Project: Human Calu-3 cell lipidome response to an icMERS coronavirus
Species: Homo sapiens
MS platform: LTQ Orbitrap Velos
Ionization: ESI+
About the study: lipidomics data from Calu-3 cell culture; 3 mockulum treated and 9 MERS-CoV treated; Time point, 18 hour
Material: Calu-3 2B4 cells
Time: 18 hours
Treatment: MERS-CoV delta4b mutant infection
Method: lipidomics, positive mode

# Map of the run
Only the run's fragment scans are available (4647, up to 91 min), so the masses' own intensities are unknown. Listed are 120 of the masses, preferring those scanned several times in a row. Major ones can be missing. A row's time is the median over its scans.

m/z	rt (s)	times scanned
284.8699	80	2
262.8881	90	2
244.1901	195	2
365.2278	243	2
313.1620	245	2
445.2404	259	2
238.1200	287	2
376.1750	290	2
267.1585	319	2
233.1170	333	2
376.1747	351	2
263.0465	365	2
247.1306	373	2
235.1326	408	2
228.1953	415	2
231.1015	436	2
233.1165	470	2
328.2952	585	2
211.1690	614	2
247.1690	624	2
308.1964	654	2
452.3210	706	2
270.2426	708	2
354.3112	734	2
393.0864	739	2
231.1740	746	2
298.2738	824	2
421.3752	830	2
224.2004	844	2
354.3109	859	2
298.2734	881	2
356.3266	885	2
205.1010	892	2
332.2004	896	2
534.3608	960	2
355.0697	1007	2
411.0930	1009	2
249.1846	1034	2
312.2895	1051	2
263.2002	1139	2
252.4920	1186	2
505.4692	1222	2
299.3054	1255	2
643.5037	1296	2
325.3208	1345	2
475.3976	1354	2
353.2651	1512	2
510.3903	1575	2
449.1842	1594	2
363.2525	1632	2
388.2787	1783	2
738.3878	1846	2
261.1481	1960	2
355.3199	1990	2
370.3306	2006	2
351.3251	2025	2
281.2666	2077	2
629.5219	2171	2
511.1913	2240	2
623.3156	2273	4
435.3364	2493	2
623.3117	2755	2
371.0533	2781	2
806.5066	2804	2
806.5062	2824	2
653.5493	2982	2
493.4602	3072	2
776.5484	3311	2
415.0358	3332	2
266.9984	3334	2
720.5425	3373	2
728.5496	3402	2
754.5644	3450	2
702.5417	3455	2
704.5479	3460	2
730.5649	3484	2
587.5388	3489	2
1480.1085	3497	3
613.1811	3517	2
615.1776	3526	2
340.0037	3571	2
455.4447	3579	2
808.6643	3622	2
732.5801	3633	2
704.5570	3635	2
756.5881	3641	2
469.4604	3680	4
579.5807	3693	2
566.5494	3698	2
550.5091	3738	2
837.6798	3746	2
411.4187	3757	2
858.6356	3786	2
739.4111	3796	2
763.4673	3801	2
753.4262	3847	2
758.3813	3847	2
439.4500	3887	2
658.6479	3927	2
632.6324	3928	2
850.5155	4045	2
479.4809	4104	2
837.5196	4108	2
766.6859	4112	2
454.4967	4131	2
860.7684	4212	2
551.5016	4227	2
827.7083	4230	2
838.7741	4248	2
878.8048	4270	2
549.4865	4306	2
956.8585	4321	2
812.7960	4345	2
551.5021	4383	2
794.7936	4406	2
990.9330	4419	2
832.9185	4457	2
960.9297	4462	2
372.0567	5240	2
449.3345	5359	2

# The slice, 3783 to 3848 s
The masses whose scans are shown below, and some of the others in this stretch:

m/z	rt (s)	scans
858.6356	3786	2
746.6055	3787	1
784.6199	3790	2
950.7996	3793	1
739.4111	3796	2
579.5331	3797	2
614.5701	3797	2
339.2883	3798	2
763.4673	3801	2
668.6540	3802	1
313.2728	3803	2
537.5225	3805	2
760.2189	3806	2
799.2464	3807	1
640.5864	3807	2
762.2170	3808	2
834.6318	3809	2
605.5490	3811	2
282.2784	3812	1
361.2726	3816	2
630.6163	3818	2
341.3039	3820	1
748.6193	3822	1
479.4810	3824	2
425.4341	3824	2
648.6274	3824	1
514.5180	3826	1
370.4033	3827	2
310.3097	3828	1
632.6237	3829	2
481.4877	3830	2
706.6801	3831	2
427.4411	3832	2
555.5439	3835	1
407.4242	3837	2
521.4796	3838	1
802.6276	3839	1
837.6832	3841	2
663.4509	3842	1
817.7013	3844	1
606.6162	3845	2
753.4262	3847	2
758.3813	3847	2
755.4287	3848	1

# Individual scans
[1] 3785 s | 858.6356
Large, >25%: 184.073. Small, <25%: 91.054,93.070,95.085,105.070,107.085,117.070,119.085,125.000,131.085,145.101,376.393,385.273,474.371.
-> Peaks explained: 474.371 C26H53NO4P+, 385.273 C25H37O3+, 376.393 C26H50N+, 184.073 C5H15NO4P+, 125.000 C2H6O4P+, 91.054 C7H7+. Ion formula C51H89NO7P+; adduct and structure open. (p = 0.98) Class: Glycerophospholipids.

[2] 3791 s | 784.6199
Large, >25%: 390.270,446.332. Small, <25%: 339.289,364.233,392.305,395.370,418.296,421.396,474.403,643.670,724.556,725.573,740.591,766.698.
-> Peaks explained: 418.296 C25H40NO4+, 339.289 C21H39O3+. Ion formula probably C45H87NO7P+. Some main peaks are unassigned, so the spectrum may be mixed.

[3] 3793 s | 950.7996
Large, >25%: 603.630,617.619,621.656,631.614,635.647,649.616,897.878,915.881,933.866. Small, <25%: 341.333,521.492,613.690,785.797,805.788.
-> Ion formula C57H108NO9+; adduct and structure open. A better scan would help confirm this.

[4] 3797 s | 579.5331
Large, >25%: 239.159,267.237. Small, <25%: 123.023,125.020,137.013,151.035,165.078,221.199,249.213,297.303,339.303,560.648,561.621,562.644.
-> Ion formula probably C37H71O4+. A better scan would help confirm this.

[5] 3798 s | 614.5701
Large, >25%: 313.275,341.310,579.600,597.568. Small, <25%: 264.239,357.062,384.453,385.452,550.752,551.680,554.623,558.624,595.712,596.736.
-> Ion formula probably C37H76NO5+. A better scan would help confirm this.

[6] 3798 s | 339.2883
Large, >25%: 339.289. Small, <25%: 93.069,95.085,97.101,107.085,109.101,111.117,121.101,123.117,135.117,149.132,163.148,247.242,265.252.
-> Peaks explained: 121.101 C9H13+, 95.085 C7H11+. C21H39O3+; most likely C21H40O4 as [M+H-H2O]+. No structure assigned. (p = 0.84)

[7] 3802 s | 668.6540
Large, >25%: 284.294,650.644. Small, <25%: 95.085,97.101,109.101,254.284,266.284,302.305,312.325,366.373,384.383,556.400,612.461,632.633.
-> Fragment formulas: 650.644 C42H84NO3+, 284.294 C18H38NO+, 266.284 C18H36N+. C42H86NO4+; most likely C42H85NO4 as [M+H]+. No structure assigned. (p = 1.00)

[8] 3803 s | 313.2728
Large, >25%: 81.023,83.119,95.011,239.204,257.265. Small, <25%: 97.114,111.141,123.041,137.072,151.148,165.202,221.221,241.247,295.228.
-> Ion formula C19H37O3+; adduct and structure open. A better scan would help confirm this. Some main peaks are unassigned, so the spectrum may be mixed.

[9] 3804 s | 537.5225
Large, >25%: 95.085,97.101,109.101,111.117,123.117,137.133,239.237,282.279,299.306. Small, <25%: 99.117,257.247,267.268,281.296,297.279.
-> Ion formula probably C35H69O3+. Another ion of the same compound would help confirm this. (p = 0.50)

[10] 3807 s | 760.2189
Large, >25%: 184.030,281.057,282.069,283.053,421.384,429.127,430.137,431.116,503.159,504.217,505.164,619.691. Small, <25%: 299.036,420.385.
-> Reads as siloxane background ion. A better scan would help confirm this. (p = 0.93)

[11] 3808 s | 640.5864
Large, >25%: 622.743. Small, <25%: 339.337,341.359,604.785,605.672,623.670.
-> Ion formula probably C39H78NO5+. Some main peaks are unassigned, so the spectrum may be mixed.

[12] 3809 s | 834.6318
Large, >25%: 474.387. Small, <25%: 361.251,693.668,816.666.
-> Ion formula probably C49H89NO7P+. (p = 0.89) Class: Glycerophospholipids. A better scan would help confirm this.

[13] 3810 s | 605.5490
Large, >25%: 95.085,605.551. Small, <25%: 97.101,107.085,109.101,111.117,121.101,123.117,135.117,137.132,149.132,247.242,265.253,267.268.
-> Assigned product ions: 109.101 C8H13+, 97.101 C7H13+, 95.085 C7H11+. Ion formula C39H73O4+; adduct and structure open. (p = 1.00) Class: Glycerolipids.

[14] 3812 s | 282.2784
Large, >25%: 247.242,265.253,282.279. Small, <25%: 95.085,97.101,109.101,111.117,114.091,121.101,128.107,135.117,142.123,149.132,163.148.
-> Neutral losses: NH3 to 265.253, H2O + NH3 to 247.242. Assigned product ions: 265.253 C18H33O+, 247.242 C18H31+, 97.101 C7H13+. Tentatively the lipid FA 18:1 amide (C18H35NO, [M+H]+). (p = 0.61)

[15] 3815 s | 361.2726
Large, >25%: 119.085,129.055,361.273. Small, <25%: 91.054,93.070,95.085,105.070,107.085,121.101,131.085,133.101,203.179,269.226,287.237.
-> Ion formula C23H37O3+; adduct and structure open. (p = 1.00)

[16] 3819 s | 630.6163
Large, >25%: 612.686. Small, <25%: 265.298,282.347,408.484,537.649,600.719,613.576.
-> Ion formula C42H80NO2+; adduct and structure open. A better scan would help confirm this. Some main peaks are unassigned, so the spectrum may be mixed.

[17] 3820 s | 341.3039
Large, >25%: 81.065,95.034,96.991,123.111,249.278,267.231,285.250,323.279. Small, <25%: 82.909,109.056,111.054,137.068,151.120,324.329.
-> Ion formula probably C21H41O3+. A better scan would help confirm this. Some main peaks are unassigned, so the spectrum may be mixed.

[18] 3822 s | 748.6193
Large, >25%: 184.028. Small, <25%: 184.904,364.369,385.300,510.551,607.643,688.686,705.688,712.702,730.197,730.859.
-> Tentative formulas, best first: C42H87NO7P+ 0.34.

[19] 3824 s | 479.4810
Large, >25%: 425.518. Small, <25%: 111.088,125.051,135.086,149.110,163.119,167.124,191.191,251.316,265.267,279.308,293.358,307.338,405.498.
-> Ion formula probably C32H63O2+. A better scan would help confirm this. Some main peaks are unassigned, so the spectrum may be mixed.

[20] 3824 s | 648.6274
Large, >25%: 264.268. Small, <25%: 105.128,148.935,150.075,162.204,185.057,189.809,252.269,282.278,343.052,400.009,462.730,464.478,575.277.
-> Assigned ions: 282.278 C18H36NO+, 264.268 C18H34N+. Fragments are those of a ceramide. Mass fits Cer 18:1;O2/24:1, C42H81NO3, as [M+H]+.

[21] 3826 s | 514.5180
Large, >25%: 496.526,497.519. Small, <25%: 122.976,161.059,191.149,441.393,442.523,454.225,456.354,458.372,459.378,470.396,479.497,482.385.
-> Ion formula probably C32H68NO3+.

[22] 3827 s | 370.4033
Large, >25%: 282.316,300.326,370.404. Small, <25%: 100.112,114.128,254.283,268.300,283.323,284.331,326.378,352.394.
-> Fragment formulas: 352.394 C24H50N+, 300.326 C19H42NO+, 284.331 C19H42N+, 282.316 C19H40N+. Ion formula C24H52NO+; adduct and structure open. (p = 0.99) Class: Organonitrogen compounds.

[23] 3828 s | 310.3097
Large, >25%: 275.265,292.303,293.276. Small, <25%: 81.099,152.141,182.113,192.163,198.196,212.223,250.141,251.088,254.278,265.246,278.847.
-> Ion formula probably C20H40NO+.

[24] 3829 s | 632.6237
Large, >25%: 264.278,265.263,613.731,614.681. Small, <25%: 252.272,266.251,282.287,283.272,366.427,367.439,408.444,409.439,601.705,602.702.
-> Ion formula probably C42H80NO2+. What was isolated is the M+2 isotope of that ion.

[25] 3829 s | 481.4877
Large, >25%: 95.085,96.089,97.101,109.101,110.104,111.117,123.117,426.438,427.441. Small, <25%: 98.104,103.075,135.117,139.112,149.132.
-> Fragments with one fitting formula: 123.117 C9H15+, 111.117 C8H15+, 109.101 C8H13+, 97.101 C7H13+, 95.085 C7H11+.

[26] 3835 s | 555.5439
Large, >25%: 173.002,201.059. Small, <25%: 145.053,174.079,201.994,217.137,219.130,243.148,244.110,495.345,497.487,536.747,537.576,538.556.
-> Ion formula probably C34H71N2O3+. A better scan would help confirm this.

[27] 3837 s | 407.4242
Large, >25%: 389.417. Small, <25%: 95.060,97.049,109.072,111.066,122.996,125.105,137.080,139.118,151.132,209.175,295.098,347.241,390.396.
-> Ion formula C28H55O+; adduct and structure open. A better scan would help confirm this.

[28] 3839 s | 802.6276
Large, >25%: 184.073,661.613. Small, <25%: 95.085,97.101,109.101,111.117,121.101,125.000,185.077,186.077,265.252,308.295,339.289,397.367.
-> Assigned product ions: 661.613 C43H81O4+, 184.073 C5H15NO4P+. Ion formula C45H89NO8P+; adduct and structure open. (p = 0.99) Class: Glycerophospholipids.

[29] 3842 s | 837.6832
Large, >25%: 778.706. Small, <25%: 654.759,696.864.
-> Ion formula C47H95N2NaO6P+; adduct and structure open. A better scan would help confirm this.

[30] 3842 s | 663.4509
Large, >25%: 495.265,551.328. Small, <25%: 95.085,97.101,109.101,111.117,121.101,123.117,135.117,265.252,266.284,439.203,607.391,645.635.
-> Neutral losses: C4H8 to 607.391. Assigned ions: 607.391 C38H56O4P+, 551.328 C34H48O4P+, 495.265 C30H40O4P+, 439.203 C26H32O4P+, 95.085 C7H11+. Likely Tris(2,4-di-tert-butylphenyl)phosphate, CC(C)(C)c1ccc(OP(=O)(Oc2ccc(C(C)(C)C)cc2C(C)(C)C)Oc2ccc(C(C)(C)C)cc2C(C)(C)C)c(C(C)(C)C)c1 or a close isomer (C42H63O4P, [M+H]+). (p = 0.75). Class: Organic phosphoric acids and derivatives.
Possible structures for C42H63O4P [M+H]+ (probability): 0.40 Tris(2,4-di-tert-butylphenyl)phosphate, CC(C)(C)c1ccc(OP(=O)(Oc2ccc(C(C)(C)C)cc2C(C)(C)C)Oc2ccc(C(C)(C)C)cc2C(C)(C)C)c(C(C)(C)C)c1; 0.04 tris(3,5-ditert-butylphenyl) phosphate, CC(C)(C)c1cc(OP(=O)(Oc2cc(C(C)(C)C)cc(C(C)(C)C)c2)Oc2cc(C(C)(C)C)cc(C(C)(C)C)c2)cc(C(C)(C)C)c1; 0.56 none of these

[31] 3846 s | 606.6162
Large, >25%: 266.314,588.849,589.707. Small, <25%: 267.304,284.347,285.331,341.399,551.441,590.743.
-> Ion formula C40H80NO2+; adduct and structure open. A better scan would help confirm this. Some main peaks are unassigned, so the spectrum may be mixed.

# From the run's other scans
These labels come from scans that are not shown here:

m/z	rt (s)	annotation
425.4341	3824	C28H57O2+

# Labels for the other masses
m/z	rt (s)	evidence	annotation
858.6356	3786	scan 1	C51H89NO7P+
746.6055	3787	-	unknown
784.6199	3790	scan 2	tentatively C45H87NO7P+ (the spectrum may be mixed)
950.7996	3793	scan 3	probably C57H108NO9+
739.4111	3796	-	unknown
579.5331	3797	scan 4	tentatively C37H71O4+
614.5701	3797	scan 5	tentatively C37H76NO5+
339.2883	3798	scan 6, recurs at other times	probably C21H40O4 [M+H-H2O]+ (perhaps background, or a peak's tail)
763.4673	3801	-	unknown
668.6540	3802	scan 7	probably C42H85NO4 [M+H]+
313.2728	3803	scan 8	probably C19H37O3+ (the spectrum may be mixed)
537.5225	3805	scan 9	tentatively C35H69O3+
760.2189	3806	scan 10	probably a siloxane background ion
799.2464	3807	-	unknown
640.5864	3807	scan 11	tentatively C39H78NO5+ (the spectrum may be mixed)
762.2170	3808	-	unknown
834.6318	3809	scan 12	tentatively C49H89NO7P+
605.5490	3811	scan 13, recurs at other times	C39H73O4+ (perhaps background, or a peak's tail)
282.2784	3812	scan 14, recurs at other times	tentatively FA 18:1 amide, C18H35NO [M+H]+, usually a lab contaminant (perhaps background, or a peak's tail)
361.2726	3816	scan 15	C23H37O3+
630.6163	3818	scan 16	probably C42H80NO2+ (the spectrum may be mixed)
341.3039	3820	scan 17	tentatively C21H41O3+ (the spectrum may be mixed)
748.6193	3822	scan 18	unknown
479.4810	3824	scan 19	tentatively C32H63O2+ (the spectrum may be mixed)
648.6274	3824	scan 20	Cer 18:1;O2/24:1, C42H81NO3 [M+H]+
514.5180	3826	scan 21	tentatively C32H68NO3+
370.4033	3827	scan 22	C24H52NO+
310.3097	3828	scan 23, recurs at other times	tentatively C20H40NO+ (perhaps background, or a peak's tail)
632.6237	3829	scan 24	perhaps an isotope peak of C42H80NO2+
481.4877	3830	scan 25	unknown
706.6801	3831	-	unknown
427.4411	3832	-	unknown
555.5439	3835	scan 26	tentatively C34H71N2O3+
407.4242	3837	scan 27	probably C28H55O+
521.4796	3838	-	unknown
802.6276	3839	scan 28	C45H89NO8P+
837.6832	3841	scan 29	probably C47H95N2NaO6P+
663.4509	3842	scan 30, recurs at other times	likely Tris(2,4-di-tert-butylphenyl)phosphate or an isomer, C42H63O4P [M+H]+, usually a lab contaminant (perhaps background, or a peak's tail)
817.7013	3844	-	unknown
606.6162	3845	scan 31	probably C40H80NO2+ (the spectrum may be mixed)
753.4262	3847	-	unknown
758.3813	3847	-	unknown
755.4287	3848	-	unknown